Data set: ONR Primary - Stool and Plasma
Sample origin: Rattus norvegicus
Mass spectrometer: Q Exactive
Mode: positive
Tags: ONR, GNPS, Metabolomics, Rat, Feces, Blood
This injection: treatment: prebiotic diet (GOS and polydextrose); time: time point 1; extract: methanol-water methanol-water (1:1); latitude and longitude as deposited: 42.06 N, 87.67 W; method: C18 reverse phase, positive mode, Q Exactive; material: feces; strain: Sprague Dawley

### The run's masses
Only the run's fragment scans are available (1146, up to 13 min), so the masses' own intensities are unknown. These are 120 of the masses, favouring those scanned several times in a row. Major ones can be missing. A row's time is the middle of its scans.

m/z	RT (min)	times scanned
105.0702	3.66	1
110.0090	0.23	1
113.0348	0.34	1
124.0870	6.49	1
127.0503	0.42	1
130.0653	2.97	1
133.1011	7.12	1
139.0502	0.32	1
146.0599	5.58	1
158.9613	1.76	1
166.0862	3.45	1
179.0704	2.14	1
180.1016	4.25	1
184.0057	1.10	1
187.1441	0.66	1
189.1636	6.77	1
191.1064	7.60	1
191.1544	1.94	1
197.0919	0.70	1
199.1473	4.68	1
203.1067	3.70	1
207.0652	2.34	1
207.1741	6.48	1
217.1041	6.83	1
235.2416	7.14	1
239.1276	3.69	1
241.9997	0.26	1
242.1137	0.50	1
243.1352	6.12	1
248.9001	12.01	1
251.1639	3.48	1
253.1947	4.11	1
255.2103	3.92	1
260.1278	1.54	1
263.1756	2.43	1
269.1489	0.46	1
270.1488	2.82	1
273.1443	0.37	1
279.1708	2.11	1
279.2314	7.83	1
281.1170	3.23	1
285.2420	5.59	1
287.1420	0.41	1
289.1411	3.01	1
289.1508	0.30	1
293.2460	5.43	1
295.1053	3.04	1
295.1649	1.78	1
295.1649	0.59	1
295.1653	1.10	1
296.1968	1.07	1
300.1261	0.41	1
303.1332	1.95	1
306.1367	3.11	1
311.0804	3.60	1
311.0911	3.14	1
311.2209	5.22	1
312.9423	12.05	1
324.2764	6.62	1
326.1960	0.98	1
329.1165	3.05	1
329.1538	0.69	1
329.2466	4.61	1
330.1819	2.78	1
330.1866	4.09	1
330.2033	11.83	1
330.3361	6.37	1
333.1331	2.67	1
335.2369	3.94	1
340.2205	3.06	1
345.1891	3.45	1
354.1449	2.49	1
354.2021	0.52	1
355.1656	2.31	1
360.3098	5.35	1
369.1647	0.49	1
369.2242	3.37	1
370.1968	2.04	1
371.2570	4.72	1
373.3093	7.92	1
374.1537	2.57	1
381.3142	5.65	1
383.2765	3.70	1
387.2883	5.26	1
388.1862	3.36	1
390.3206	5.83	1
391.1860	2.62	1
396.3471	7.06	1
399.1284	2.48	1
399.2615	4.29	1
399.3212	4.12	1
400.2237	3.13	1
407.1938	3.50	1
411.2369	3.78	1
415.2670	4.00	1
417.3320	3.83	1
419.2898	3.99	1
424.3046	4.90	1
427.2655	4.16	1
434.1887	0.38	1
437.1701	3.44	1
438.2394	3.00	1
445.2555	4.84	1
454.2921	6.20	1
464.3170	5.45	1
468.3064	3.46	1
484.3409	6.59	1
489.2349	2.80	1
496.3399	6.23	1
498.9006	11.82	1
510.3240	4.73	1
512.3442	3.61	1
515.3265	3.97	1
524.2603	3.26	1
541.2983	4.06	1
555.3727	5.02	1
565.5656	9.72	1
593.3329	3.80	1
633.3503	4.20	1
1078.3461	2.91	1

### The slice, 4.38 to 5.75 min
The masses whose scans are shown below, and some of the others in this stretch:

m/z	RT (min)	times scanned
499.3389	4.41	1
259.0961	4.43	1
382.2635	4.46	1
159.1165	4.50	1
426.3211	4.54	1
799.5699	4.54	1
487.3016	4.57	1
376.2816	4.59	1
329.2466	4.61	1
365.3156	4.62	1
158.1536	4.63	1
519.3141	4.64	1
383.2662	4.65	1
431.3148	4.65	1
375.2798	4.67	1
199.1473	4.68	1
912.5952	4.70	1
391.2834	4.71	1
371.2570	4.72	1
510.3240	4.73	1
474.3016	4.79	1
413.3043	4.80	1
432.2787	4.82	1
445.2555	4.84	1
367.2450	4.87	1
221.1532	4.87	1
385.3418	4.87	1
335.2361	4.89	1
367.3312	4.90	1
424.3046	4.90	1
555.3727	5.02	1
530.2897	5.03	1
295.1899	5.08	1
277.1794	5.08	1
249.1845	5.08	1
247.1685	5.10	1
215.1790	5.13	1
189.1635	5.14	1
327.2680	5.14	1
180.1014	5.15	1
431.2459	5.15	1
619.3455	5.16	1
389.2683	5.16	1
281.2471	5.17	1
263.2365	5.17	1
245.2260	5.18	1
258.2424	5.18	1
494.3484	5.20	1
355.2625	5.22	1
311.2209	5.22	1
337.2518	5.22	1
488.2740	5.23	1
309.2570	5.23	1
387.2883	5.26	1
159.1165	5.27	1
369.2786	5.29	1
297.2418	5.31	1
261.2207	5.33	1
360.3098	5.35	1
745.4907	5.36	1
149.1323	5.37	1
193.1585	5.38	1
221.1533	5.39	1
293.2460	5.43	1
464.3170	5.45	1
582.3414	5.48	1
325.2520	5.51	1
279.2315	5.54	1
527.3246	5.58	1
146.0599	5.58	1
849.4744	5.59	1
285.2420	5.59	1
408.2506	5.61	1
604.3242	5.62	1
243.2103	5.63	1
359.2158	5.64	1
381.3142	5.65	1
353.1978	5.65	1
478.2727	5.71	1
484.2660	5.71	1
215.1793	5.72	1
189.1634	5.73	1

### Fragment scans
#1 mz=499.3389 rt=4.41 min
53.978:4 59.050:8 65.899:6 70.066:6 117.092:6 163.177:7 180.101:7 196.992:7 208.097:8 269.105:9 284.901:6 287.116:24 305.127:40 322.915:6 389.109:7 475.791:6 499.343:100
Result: Small ions: 117.092 C6H13O2+, 59.050 C3H7O+. No formula scored well. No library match.

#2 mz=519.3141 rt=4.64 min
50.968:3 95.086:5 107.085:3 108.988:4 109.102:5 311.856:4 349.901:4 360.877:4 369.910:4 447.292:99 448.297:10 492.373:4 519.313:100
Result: Ion formula probably C24H48NaO10+. A better scan would help confirm this.
Assigned peaks: 95.086 C7H11+ | 109.102 C8H13+ | 447.292 C21H44NaO8+ (loss of C3H4O2) | 519.313 precursor

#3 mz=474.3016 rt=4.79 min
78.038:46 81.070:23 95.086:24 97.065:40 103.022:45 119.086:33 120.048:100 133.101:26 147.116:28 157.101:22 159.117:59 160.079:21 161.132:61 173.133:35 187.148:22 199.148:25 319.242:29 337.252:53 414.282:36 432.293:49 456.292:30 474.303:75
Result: Ion formula probably C28H44NO3S+.
Assigned peaks: 78.038 C2H8NS+ | 81.070 C6H9+ | 95.086 C7H11+ | 97.065 C6H9O+ | 103.022 C4H7OS+ | 119.086 C9H11+ | 120.048 C4H10NOS+ | 133.101 C10H13+ | 147.116 C11H15+ | 157.101 C12H13+ | 159.117 C12H15+ | 160.079 C7H14NOS+ | 161.132 C12H17+ | 173.133 C13H17+ | 187.148 C14H19+ | 199.148 C15H19+ | 319.242 C24H31+ | 414.282 C26H40NOS+ (loss of C2H4O2) | 432.293 C26H42NO2S+ (loss of C2H2O) | 474.303 precursor

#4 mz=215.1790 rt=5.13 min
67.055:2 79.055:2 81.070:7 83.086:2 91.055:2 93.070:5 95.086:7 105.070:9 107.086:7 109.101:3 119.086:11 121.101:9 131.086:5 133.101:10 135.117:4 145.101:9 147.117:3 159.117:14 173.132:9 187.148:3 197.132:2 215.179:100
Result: Ion formula C16H23+; adduct and structure open.
Assigned peaks: 67.055 C5H7+ | 79.055 C6H7+ | 81.070 C6H9+ | 83.086 C6H11+ | 91.055 C7H7+ | 93.070 C7H9+ | 95.086 C7H11+ | 105.070 C8H9+ | 107.086 C8H11+ | 109.101 C8H13+ | 119.086 C9H11+ (loss of C7H12) | 121.101 C9H13+ (loss of C7H10) | 131.086 C10H11+ (loss of C6H12) | 133.101 C10H13+ (loss of C6H10) | 135.117 C10H15+ (loss of C6H8) | 145.101 C11H13+ (loss of C5H10) | 147.117 C11H15+ (loss of C5H8) | 159.117 C12H15+ (loss of C4H8) | 173.132 C13H17+ (loss of C3H6) | 187.148 C14H19+ (loss of C2H4) | 215.179 precursor

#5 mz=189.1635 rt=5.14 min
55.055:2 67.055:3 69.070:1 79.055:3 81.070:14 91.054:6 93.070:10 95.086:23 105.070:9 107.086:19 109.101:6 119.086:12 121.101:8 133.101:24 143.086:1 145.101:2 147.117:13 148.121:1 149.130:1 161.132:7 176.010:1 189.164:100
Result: Ion formula C14H21+; adduct and structure open.
Assigned peaks: 55.055 C4H7+ | 67.055 C5H7+ | 69.070 C5H9+ | 79.055 C6H7+ | 81.070 C6H9+ | 91.054 C7H7+ (loss of C7H14) | 93.070 C7H9+ (loss of C7H12) | 95.086 C7H11+ (loss of C7H10) | 105.070 C8H9+ (loss of C6H12) | 107.086 C8H11+ (loss of C6H10) | 109.101 C8H13+ (loss of C6H8) | 119.086 C9H11+ (loss of C5H10) | 121.101 C9H13+ (loss of C5H8) | 133.101 C10H13+ (loss of C4H8) | 145.101 C11H13+ (loss of C3H8) | 147.117 C11H15+ (loss of C3H6) | 161.132 C12H17+ (loss of C2H4) | 189.164 precursor

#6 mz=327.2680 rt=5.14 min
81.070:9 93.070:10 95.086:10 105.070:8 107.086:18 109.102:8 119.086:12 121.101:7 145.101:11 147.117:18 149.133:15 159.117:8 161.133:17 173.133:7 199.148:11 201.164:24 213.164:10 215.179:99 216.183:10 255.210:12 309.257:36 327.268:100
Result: Ion formula C23H35O+; adduct and structure open. Class: Steroids and steroid derivatives.
Assigned peaks: 81.070 C6H9+ | 93.070 C7H9+ | 95.086 C7H11+ | 105.070 C8H9+ | 107.086 C8H11+ | 109.102 C8H13+ | 119.086 C9H11+ | 121.101 C9H13+ | 145.101 C11H13+ | 147.117 C11H15+ | 149.133 C11H17+ | 159.117 C12H15+ | 161.133 C12H17+ | 173.133 C13H17+ | 199.148 C15H19+ | 201.164 C15H21+ | 213.164 C16H21+ | 215.179 C16H23+ | 255.210 C19H27+ (loss of C4H8O) | 327.268 precursor
Ranked candidates for C23H34O [M+H]+: C=C1C=CCC23CCC4C(CCC5CC(O)CCC54C)C2CCC13 (0.07) | C#CC(C)C1CCC2C3CC=C4CC(O)CCC4(C)C3CCC12C (0.06) | CC1CC(O)CC2CCC3=C4CCC5CCCCC5C4=CCC3C12 (0.03) | other (0.84)

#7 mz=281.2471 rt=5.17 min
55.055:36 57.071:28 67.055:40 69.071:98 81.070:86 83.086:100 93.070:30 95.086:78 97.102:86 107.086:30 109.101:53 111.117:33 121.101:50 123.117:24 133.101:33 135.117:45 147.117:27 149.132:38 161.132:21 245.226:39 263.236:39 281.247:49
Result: Ion formula C18H33O2+; adduct and structure open. Class: Fatty Acyls.
Assigned peaks: 55.055 C4H7+ | 57.071 C4H9+ | 67.055 C5H7+ | 69.071 C5H9+ | 81.070 C6H9+ | 83.086 C6H11+ | 93.070 C7H9+ | 95.086 C7H11+ | 97.102 C7H13+ | 107.086 C8H11+ | 109.101 C8H13+ | 111.117 C8H15+ | 121.101 C9H13+ | 123.117 C9H15+ | 133.101 C10H13+ | 135.117 C10H15+ | 147.117 C11H15+ | 149.132 C11H17+ | 245.226 C18H29+ (loss of 2 H2O) | 281.247 precursor

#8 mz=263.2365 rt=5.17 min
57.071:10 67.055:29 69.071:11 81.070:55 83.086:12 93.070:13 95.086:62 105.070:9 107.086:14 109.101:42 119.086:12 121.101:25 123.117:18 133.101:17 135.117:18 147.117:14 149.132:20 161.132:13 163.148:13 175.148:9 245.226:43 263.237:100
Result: Ion formula C18H31O+; adduct and structure open. Class: Fatty Acyls.
Assigned peaks: 57.071 C4H9+ | 67.055 C5H7+ | 69.071 C5H9+ | 81.070 C6H9+ | 83.086 C6H11+ | 93.070 C7H9+ | 95.086 C7H11+ | 105.070 C8H9+ | 107.086 C8H11+ | 109.101 C8H13+ | 119.086 C9H11+ | 121.101 C9H13+ | 123.117 C9H15+ | 133.101 C10H13+ | 135.117 C10H15+ | 147.117 C11H15+ | 149.132 C11H17+ | 161.132 C12H17+ | 163.148 C12H19+ | 175.148 C13H19+ (loss of C5H12O) | 245.226 C18H29+ (loss of H2O) | 263.237 precursor

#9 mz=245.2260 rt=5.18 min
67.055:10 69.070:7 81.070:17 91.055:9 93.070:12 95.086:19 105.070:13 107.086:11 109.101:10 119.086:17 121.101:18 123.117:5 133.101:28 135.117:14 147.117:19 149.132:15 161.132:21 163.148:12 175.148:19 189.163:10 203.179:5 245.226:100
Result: Ion formula C18H29+; adduct and structure open.
Assigned peaks: 67.055 C5H7+ | 69.070 C5H9+ | 81.070 C6H9+ | 91.055 C7H7+ | 93.070 C7H9+ | 95.086 C7H11+ | 105.070 C8H9+ | 107.086 C8H11+ | 109.101 C8H13+ | 119.086 C9H11+ | 121.101 C9H13+ | 123.117 C9H15+ | 133.101 C10H13+ | 135.117 C10H15+ | 147.117 C11H15+ (loss of C7H14) | 149.132 C11H17+ (loss of C7H12) | 161.132 C12H17+ (loss of C6H12) | 163.148 C12H19+ (loss of C6H10) | 175.148 C13H19+ (loss of C5H10) | 189.163 C14H21+ (loss of C4H8) | 203.179 C15H23+ (loss of C3H6) | 245.226 precursor

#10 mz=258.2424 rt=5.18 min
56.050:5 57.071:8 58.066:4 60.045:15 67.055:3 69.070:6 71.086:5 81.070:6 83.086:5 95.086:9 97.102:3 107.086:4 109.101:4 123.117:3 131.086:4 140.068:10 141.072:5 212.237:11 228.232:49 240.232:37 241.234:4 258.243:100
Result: Ion formula C15H32NO2+; adduct and structure open.
Assigned peaks: 56.050 C3H6N+ | 57.071 C4H9+ | 58.066 C3H8N+ | 60.045 C2H6NO+ | 67.055 C5H7+ | 69.070 C5H9+ | 71.086 C5H11+ | 81.070 C6H9+ | 83.086 C6H11+ | 95.086 C7H11+ | 97.102 C7H13+ | 107.086 C8H11+ | 109.101 C8H13+ | 123.117 C9H15+ | 212.237 C14H30N+ (loss of CH2O2) | 228.232 C14H30NO+ (loss of CH2O) | 240.232 C15H30NO+ (loss of H2O) | 258.243 precursor

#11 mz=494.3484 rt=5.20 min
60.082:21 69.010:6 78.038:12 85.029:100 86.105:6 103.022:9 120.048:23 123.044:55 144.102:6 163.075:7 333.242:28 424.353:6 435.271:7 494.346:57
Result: [M+H]+ of CAR 21:4;O2, C28H47NO6 (rule-based lipid annotation).
Assigned peaks: 60.082 C3H10N+ | 85.029 C4H5O2+ | 123.044 C7H7O2+ | 144.102 C7H14NO2+ | 333.242 C21H33O3+ | 494.346 precursor

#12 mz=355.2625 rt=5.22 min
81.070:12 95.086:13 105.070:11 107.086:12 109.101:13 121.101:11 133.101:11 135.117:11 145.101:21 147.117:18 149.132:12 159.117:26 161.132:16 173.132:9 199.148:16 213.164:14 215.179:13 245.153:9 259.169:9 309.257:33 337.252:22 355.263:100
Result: Ion formula C24H35O2+; adduct and structure open. Class: Steroids and steroid derivatives.
Assigned peaks: 81.070 C6H9+ | 95.086 C7H11+ | 105.070 C8H9+ | 107.086 C8H11+ | 109.101 C8H13+ | 121.101 C9H13+ | 133.101 C10H13+ | 135.117 C10H15+ | 145.101 C11H13+ | 147.117 C11H15+ | 149.132 C11H17+ | 159.117 C12H15+ | 161.132 C12H17+ | 173.132 C13H17+ | 199.148 C15H19+ | 213.164 C16H21+ | 215.179 C16H23+ | 245.153 C16H21O2+ | 259.169 C17H23O2+ (loss of C7H12) | 309.257 C23H33+ (loss of CH2O2) | 337.252 C24H33O+ (loss of H2O) | 355.263 precursor

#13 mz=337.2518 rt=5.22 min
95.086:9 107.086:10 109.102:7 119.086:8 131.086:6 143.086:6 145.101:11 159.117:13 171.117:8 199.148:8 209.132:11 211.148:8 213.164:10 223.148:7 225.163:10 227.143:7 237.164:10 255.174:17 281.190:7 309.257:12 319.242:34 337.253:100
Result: Ion formula C24H33O+; adduct and structure open.
Assigned peaks: 95.086 C7H11+ | 107.086 C8H11+ | 109.102 C8H13+ | 119.086 C9H11+ | 131.086 C10H11+ | 143.086 C11H11+ | 145.101 C11H13+ | 159.117 C12H15+ | 171.117 C13H15+ | 199.148 C15H19+ | 209.132 C16H17+ | 211.148 C16H19+ | 213.164 C16H21+ | 223.148 C17H19+ | 225.163 C17H21+ | 227.143 C16H19O+ | 237.164 C18H21+ | 255.174 C18H23O+ (loss of C6H10) | 281.190 C20H25O+ (loss of C4H8) | 319.242 C24H31+ (loss of H2O) | 337.253 precursor

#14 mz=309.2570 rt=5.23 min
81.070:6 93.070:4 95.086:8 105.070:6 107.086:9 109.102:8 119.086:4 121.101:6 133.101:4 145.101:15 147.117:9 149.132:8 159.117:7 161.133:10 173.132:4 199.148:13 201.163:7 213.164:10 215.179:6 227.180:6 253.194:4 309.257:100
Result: Ion formula C23H33+; adduct and structure open. This ion alone may not settle the call.
Assigned peaks: 81.070 C6H9+ | 93.070 C7H9+ | 95.086 C7H11+ | 105.070 C8H9+ | 107.086 C8H11+ | 109.102 C8H13+ | 119.086 C9H11+ | 121.101 C9H13+ | 133.101 C10H13+ | 145.101 C11H13+ | 147.117 C11H15+ | 149.132 C11H17+ | 159.117 C12H15+ | 161.133 C12H17+ | 173.132 C13H17+ | 199.148 C15H19+ | 201.163 C15H21+ | 213.164 C16H21+ (loss of C7H12) | 215.179 C16H23+ (loss of C7H10) | 227.180 C17H23+ (loss of C6H10) | 309.257 precursor

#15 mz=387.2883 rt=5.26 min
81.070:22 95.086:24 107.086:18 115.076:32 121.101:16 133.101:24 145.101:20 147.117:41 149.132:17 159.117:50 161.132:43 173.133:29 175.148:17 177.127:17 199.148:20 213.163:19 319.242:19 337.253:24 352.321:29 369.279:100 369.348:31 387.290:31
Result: Ion formula C25H39O3+; adduct and structure open.
Assigned peaks: 81.070 C6H9+ | 95.086 C7H11+ | 107.086 C8H11+ | 115.076 C6H11O2+ | 121.101 C9H13+ | 133.101 C10H13+ | 145.101 C11H13+ | 147.117 C11H15+ | 149.132 C11H17+ | 159.117 C12H15+ | 161.132 C12H17+ | 173.133 C13H17+ | 175.148 C13H19+ | 177.127 C12H17O+ | 199.148 C15H19+ | 213.163 C16H21+ | 319.242 C24H31+ | 337.253 C24H33O+ | 369.279 C25H37O2+ (loss of H2O) | 387.290 precursor

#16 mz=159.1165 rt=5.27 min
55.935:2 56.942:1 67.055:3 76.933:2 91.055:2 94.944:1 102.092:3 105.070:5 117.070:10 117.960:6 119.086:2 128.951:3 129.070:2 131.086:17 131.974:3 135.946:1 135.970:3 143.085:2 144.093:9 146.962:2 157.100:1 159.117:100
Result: Ion formula C12H15+; adduct and structure open. May be an in-source fragment.
Assigned peaks: 67.055 C5H7+ (loss of C7H8) | 91.055 C7H7+ (loss of C5H8) | 105.070 C8H9+ (loss of C4H6) | 117.070 C9H9+ (loss of C3H6) | 119.086 C9H11+ (loss of C3H4) | 129.070 C10H9+ (loss of C2H6) | 131.086 C10H11+ (loss of C2H4) | 143.085 C11H11+ (loss of CH4) | 144.093 C11H12+• | 159.117 precursor

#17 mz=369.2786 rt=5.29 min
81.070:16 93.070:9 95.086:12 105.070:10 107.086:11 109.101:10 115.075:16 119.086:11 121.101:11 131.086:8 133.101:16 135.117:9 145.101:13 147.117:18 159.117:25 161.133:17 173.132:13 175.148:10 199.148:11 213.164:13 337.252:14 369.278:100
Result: Ion formula C25H37O2+; adduct and structure open. Class: Steroids and steroid derivatives.
Assigned peaks: 81.070 C6H9+ | 93.070 C7H9+ | 95.086 C7H11+ | 105.070 C8H9+ | 107.086 C8H11+ | 109.101 C8H13+ | 115.075 C6H11O2+ | 119.086 C9H11+ | 121.101 C9H13+ | 131.086 C10H11+ | 133.101 C10H13+ | 135.117 C10H15+ | 145.101 C11H13+ | 147.117 C11H15+ | 159.117 C12H15+ | 161.133 C12H17+ | 173.132 C13H17+ | 175.148 C13H19+ | 199.148 C15H19+ | 213.164 C16H21+ | 337.252 C24H33O+ (loss of CH4O) | 369.278 precursor

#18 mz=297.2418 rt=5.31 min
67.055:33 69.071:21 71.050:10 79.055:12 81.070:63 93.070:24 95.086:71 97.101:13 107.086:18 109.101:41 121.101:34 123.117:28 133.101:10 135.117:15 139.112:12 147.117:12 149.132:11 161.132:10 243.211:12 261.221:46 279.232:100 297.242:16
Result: Ion formula C18H33O3+; adduct and structure open.
Assigned peaks: 67.055 C5H7+ | 69.071 C5H9+ | 71.050 C4H7O+ | 79.055 C6H7+ | 81.070 C6H9+ | 93.070 C7H9+ | 95.086 C7H11+ | 97.101 C7H13+ | 107.086 C8H11+ | 109.101 C8H13+ | 121.101 C9H13+ | 123.117 C9H15+ | 133.101 C10H13+ | 135.117 C10H15+ | 139.112 C9H15O+ | 147.117 C11H15+ | 149.132 C11H17+ | 161.132 C12H17+ | 243.211 C18H27+ (loss of 3 H2O) | 261.221 C18H29O+ (loss of 2 H2O) | 279.232 C18H31O2+ (loss of H2O) | 297.242 precursor

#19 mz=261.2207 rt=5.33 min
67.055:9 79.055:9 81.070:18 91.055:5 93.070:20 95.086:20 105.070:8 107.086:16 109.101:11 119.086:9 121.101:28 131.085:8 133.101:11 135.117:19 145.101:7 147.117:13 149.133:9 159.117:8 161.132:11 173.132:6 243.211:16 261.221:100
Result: Ion formula C18H29O+; adduct and structure open.
Assigned peaks: 67.055 C5H7+ | 79.055 C6H7+ | 81.070 C6H9+ | 91.055 C7H7+ | 93.070 C7H9+ | 95.086 C7H11+ | 105.070 C8H9+ | 107.086 C8H11+ | 109.101 C8H13+ | 119.086 C9H11+ | 121.101 C9H13+ | 131.085 C10H11+ | 133.101 C10H13+ | 135.117 C10H15+ | 145.101 C11H13+ | 147.117 C11H15+ | 149.133 C11H17+ | 159.117 C12H15+ | 161.132 C12H17+ | 173.132 C13H17+ (loss of C5H12O) | 243.211 C18H27+ (loss of H2O) | 261.221 precursor

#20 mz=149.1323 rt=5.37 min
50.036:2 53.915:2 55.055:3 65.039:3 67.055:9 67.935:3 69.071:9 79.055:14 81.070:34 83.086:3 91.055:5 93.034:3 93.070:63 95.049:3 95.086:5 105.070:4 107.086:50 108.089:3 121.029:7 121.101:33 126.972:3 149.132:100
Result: Ion formula C11H17+; adduct and structure open.
Assigned peaks: 55.055 C4H7+ (loss of C7H10) | 65.039 C5H5+ (loss of C6H12) | 67.055 C5H7+ (loss of C6H10) | 69.071 C5H9+ (loss of C6H8) | 79.055 C6H7+ (loss of C5H10) | 81.070 C6H9+ (loss of C5H8) | 83.086 C6H11+ (loss of C5H6) | 91.055 C7H7+ (loss of C4H10) | 93.070 C7H9+ (loss of C4H8) | 95.086 C7H11+ (loss of C4H6) | 105.070 C8H9+ (loss of C3H8) | 107.086 C8H11+ (loss of C3H6) | 121.101 C9H13+ (loss of C2H4) | 149.132 precursor

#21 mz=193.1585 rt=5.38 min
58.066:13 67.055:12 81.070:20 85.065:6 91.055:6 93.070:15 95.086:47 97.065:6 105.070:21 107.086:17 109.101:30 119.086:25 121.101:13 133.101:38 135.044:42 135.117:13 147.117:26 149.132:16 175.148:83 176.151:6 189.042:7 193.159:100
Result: Ion formula C13H21O+; adduct and structure open.
Assigned peaks: 67.055 C5H7+ | 81.070 C6H9+ | 85.065 C5H9O+ | 91.055 C7H7+ | 93.070 C7H9+ | 95.086 C7H11+ (loss of C6H10O) | 97.065 C6H9O+ (loss of C7H12) | 105.070 C8H9+ (loss of C5H12O) | 107.086 C8H11+ (loss of C5H10O) | 109.101 C8H13+ (loss of C5H8O) | 119.086 C9H11+ (loss of C4H10O) | 121.101 C9H13+ (loss of C4H8O) | 133.101 C10H13+ (loss of C3H8O) | 135.117 C10H15+ (loss of C3H6O) | 147.117 C11H15+ (loss of C2H6O) | 149.132 C11H17+ (loss of C2H4O) | 175.148 C13H19+ (loss of H2O) | 193.159 precursor

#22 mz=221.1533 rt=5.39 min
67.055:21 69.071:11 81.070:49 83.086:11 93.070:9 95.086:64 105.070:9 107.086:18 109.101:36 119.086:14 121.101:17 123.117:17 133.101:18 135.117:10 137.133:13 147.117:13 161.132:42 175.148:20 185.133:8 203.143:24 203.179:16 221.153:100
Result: Ion formula C14H21O2+; adduct and structure open.
Assigned peaks: 67.055 C5H7+ | 69.071 C5H9+ | 81.070 C6H9+ | 83.086 C6H11+ | 93.070 C7H9+ | 95.086 C7H11+ | 105.070 C8H9+ | 107.086 C8H11+ | 109.101 C8H13+ | 119.086 C9H11+ | 121.101 C9H13+ | 123.117 C9H15+ (loss of C5H6O2) | 133.101 C10H13+ (loss of C4H8O2) | 135.117 C10H15+ (loss of C4H6O2) | 137.133 C10H17+ (loss of C4H4O2) | 147.117 C11H15+ (loss of C3H6O2) | 161.132 C12H17+ (loss of C2H4O2) | 175.148 C13H19+ (loss of CH2O2) | 185.133 C14H17+ (loss of 2 H2O) | 203.143 C14H19O+ (loss of H2O) | 221.153 precursor
Ranked candidates: 1-oxacyclopentadeca-7,10,13-trien-2-one, O=C1CCCCC=CCC=CCC=CCO1 as [M+H]+ (0.06) | 1a,1b-dihomo-jasmonic acid, CCC=CCC1C(=O)CCC1CCCC(=O)O as [M+H-H2O]+ (0.06) | C=C1CCC=C(C)CCC2CC(=O)OCC12 as [M+H]+ (0.03) | other (0.85)

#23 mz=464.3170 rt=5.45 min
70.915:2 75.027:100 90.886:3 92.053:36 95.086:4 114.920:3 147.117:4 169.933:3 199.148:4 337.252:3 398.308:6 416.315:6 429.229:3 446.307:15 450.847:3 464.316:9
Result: Ion C27H46NO3S+, likely [M+H]+ of C27H45NO3S; structure open. Class: Steroids and steroid derivatives.
Assigned peaks: 75.027 C3H7S+ | 92.053 C3H10NS+ | 95.086 C7H11+ | 147.117 C11H15+ | 398.308 C23H44NO2S+ (loss of C4H2O) | 416.315 C26H42NO3+ (loss of CH4S) | 464.316 precursor
Ranked candidates for C27H45NO3S [M+H]+: CSCCNC(=O)CCC(C)C1CCC2C3C(=O)CC4CC(O)CCC4(C)C3CCC12C (in silico) (0.15) | other (0.85)

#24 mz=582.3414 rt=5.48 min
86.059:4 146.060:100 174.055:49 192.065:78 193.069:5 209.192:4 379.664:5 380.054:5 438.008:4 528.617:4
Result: Ion C34H48NO7+, likely [M+H]+ of C34H47NO7; structure open. Class: Steroids and steroid derivatives.
Assigned peaks: 146.060 C9H8NO+ | 174.055 C10H8NO2+ | 192.065 C10H10NO3+
Ranked candidates for C34H47NO7 [M+H]+: CC(CCC(=O)O)C1CCC2C3C(O)CC4CC(OC(=O)CC5C(=O)Nc6ccccc65)CCC4(C)C3CC(O)C12C (in silico) (0.17) | other (0.83)

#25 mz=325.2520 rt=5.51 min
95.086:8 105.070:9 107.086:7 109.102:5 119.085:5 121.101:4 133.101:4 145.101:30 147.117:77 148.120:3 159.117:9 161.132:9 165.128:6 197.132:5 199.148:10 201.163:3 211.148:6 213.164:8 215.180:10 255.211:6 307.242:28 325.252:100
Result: Ion formula C23H33O+; adduct and structure open.
Assigned peaks: 95.086 C7H11+ | 105.070 C8H9+ | 107.086 C8H11+ | 109.102 C8H13+ | 119.085 C9H11+ | 121.101 C9H13+ | 133.101 C10H13+ | 145.101 C11H13+ | 147.117 C11H15+ | 159.117 C12H15+ | 161.132 C12H17+ | 165.128 C11H17O+ | 197.132 C15H17+ | 199.148 C15H19+ | 201.163 C15H21+ | 211.148 C16H19+ | 213.164 C16H21+ | 215.180 C16H23+ | 255.211 C19H27+ (loss of C4H6O) | 307.242 C23H31+ (loss of H2O) | 325.252 precursor

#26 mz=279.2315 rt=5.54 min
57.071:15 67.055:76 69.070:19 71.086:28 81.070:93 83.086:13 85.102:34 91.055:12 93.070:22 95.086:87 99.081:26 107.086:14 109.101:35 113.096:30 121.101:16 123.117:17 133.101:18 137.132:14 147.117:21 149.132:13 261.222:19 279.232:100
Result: Ion formula C18H31O2+; adduct and structure open. Class: Fatty Acyls.
Assigned peaks: 57.071 C4H9+ | 67.055 C5H7+ | 69.070 C5H9+ | 71.086 C5H11+ | 81.070 C6H9+ | 83.086 C6H11+ | 85.102 C6H13+ | 91.055 C7H7+ | 93.070 C7H9+ | 95.086 C7H11+ | 99.081 C6H11O+ | 107.086 C8H11+ | 109.101 C8H13+ | 113.096 C7H13O+ | 121.101 C9H13+ | 123.117 C9H15+ | 133.101 C10H13+ | 137.132 C10H17+ | 147.117 C11H15+ | 149.132 C11H17+ | 261.222 C18H29O+ (loss of H2O) | 279.232 precursor

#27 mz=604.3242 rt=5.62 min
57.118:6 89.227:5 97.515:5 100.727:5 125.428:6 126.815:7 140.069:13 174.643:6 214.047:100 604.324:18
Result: Ion C34H47NNaO7+, likely [M+Na]+ of C34H47NO7; structure open. This ion alone may not settle the call.
Assigned peaks: 140.069 C5H11NNaO2+ | 214.047 C10H9NNaO3+ | 604.324 precursor

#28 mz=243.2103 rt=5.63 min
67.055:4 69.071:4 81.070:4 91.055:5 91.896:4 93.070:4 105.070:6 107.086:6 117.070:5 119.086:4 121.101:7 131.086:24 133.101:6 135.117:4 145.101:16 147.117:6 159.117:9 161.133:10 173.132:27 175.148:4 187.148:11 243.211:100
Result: Ion formula C18H27+; adduct and structure open.
Assigned peaks: 67.055 C5H7+ | 69.071 C5H9+ | 81.070 C6H9+ | 91.055 C7H7+ | 93.070 C7H9+ | 105.070 C8H9+ | 107.086 C8H11+ | 117.070 C9H9+ | 119.086 C9H11+ | 121.101 C9H13+ | 131.086 C10H11+ | 133.101 C10H13+ | 135.117 C10H15+ | 145.101 C11H13+ (loss of C7H14) | 147.117 C11H15+ (loss of C7H12) | 159.117 C12H15+ (loss of C6H12) | 161.133 C12H17+ (loss of C6H10) | 173.132 C13H17+ (loss of C5H10) | 175.148 C13H19+ (loss of C5H8) | 187.148 C14H19+ (loss of C4H8) | 243.211 precursor
Ranked candidates for C18H28O [M+H-H2O]+: CCC=CCC=CCC=CC=CC(O)CC=CCC (in silico) (0.04) | CCC=CCC=CC=CC(O)CC=CCC=CCC (in silico) (0.03) | CCC=CCC=CCC=CCC=CC=CC(O)CC (in silico) (0.03) | other (0.90)

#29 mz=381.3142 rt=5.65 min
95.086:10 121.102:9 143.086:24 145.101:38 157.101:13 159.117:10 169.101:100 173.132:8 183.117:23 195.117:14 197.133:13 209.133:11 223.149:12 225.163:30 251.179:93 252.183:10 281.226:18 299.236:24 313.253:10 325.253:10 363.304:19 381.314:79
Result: Ion formula C27H41O+; adduct and structure open.
Assigned peaks: 95.086 C7H11+ | 121.102 C9H13+ | 143.086 C11H11+ | 145.101 C11H13+ | 157.101 C12H13+ | 159.117 C12H15+ | 169.101 C13H13+ | 173.132 C13H17+ | 183.117 C14H15+ | 195.117 C15H15+ | 197.133 C15H17+ | 209.133 C16H17+ | 223.149 C17H19+ | 251.179 C19H23+ | 313.253 C22H33O+ (loss of C5H8) | 325.253 C23H33O+ (loss of C4H8) | 363.304 C27H39+ (loss of H2O) | 381.314 precursor

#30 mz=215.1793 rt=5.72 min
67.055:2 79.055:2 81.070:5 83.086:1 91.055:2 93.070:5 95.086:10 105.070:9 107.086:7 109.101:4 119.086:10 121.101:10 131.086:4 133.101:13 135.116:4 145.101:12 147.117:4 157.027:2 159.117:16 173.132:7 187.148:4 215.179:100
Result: Ion formula C16H23+; adduct and structure open.
Assigned peaks: 67.055 C5H7+ | 79.055 C6H7+ | 81.070 C6H9+ | 83.086 C6H11+ | 91.055 C7H7+ | 93.070 C7H9+ | 95.086 C7H11+ | 105.070 C8H9+ | 107.086 C8H11+ | 109.101 C8H13+ | 119.086 C9H11+ (loss of C7H12) | 121.101 C9H13+ (loss of C7H10) | 131.086 C10H11+ (loss of C6H12) | 133.101 C10H13+ (loss of C6H10) | 135.116 C10H15+ (loss of C6H8) | 145.101 C11H13+ (loss of C5H10) | 147.117 C11H15+ (loss of C5H8) | 159.117 C12H15+ (loss of C4H8) | 173.132 C13H17+ (loss of C3H6) | 187.148 C14H19+ (loss of C2H4) | 215.179 precursor

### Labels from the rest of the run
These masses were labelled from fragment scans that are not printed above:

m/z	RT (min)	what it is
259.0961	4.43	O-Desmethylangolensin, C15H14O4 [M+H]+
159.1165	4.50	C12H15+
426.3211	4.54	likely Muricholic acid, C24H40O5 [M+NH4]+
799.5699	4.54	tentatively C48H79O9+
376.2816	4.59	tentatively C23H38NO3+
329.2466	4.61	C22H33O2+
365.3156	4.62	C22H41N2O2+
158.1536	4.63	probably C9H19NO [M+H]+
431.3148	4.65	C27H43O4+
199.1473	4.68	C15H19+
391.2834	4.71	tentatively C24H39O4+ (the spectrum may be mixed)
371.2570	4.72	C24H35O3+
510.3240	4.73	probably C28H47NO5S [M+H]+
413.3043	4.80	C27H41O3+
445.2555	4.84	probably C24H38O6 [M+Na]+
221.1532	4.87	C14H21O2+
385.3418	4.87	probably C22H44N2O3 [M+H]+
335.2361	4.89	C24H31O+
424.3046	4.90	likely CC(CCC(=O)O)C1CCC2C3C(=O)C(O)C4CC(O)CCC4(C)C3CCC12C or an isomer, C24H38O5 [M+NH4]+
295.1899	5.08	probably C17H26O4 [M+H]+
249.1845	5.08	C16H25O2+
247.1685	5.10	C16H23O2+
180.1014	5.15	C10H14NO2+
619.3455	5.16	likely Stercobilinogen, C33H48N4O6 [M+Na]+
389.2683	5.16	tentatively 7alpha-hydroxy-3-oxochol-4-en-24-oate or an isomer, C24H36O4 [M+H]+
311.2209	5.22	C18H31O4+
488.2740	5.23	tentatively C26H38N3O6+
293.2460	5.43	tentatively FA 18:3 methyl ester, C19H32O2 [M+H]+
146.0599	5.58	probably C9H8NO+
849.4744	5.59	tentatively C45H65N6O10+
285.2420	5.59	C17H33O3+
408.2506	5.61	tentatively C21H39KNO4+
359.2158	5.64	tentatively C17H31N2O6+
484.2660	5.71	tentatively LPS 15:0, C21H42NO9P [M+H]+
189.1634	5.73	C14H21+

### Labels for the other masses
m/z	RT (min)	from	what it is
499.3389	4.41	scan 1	unknown
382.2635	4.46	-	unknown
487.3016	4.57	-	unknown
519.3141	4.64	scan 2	tentatively C24H48NaO10+
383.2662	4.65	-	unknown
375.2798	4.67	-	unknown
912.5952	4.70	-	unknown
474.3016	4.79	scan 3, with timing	probably [M+H-2H2O]+ of the molecule that gives 510.3240 (C28H47NO5S)
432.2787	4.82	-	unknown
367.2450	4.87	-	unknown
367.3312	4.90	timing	probably [M+H-H2O]+ of the molecule that gives 385.3418 (C22H44N2O3)
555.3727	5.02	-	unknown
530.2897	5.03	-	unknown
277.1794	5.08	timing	probably [M+H-H2O]+ of the molecule that gives 295.1899 (C17H26O4)
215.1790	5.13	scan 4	C16H23+
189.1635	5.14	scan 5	C14H21+
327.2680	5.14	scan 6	C23H35O+
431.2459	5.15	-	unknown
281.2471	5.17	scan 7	C18H33O2+
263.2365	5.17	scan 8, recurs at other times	C18H31O+ (perhaps background, or a peak's tail)
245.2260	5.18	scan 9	C18H29+
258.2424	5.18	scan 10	C15H32NO2+
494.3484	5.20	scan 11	CAR 21:4;O2, C28H47NO6 [M+H]+
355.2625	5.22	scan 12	C24H35O2+
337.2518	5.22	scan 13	C24H33O+
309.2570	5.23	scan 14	probably C23H33+
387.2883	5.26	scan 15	C25H39O3+
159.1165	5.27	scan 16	C12H15+
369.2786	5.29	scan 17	C25H37O2+
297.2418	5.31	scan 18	C18H33O3+
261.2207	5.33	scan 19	C18H29O+
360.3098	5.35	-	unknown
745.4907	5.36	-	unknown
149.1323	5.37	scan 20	C11H17+
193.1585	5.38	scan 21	C13H21O+
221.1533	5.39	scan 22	C14H21O2+
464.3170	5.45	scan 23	probably C27H45NO3S [M+H]+
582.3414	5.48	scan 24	probably C34H47NO7 [M+H]+
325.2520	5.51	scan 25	C23H33O+
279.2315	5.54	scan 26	C18H31O2+
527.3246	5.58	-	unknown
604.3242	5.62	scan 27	probably C34H47NO7 [M+Na]+
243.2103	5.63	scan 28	C18H27+
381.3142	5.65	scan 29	C27H41O+
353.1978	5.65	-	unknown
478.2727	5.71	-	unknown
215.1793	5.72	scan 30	C16H23+

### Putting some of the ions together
- At 4.73 min, 2 masses probably come from one molecule, C28H47NO5S: 510.3240 [M+H]+ and 474.3016 [M+H-2H2O]+.
- At 4.87 min, 2 masses probably come from one molecule, C22H44N2O3: 385.3418 [M+H]+ and 367.3312 [M+H-H2O]+.
- At 5.08 min, 2 masses probably come from one molecule, C17H26O4: 295.1899 [M+H]+ and 277.1794 [M+H-H2O]+.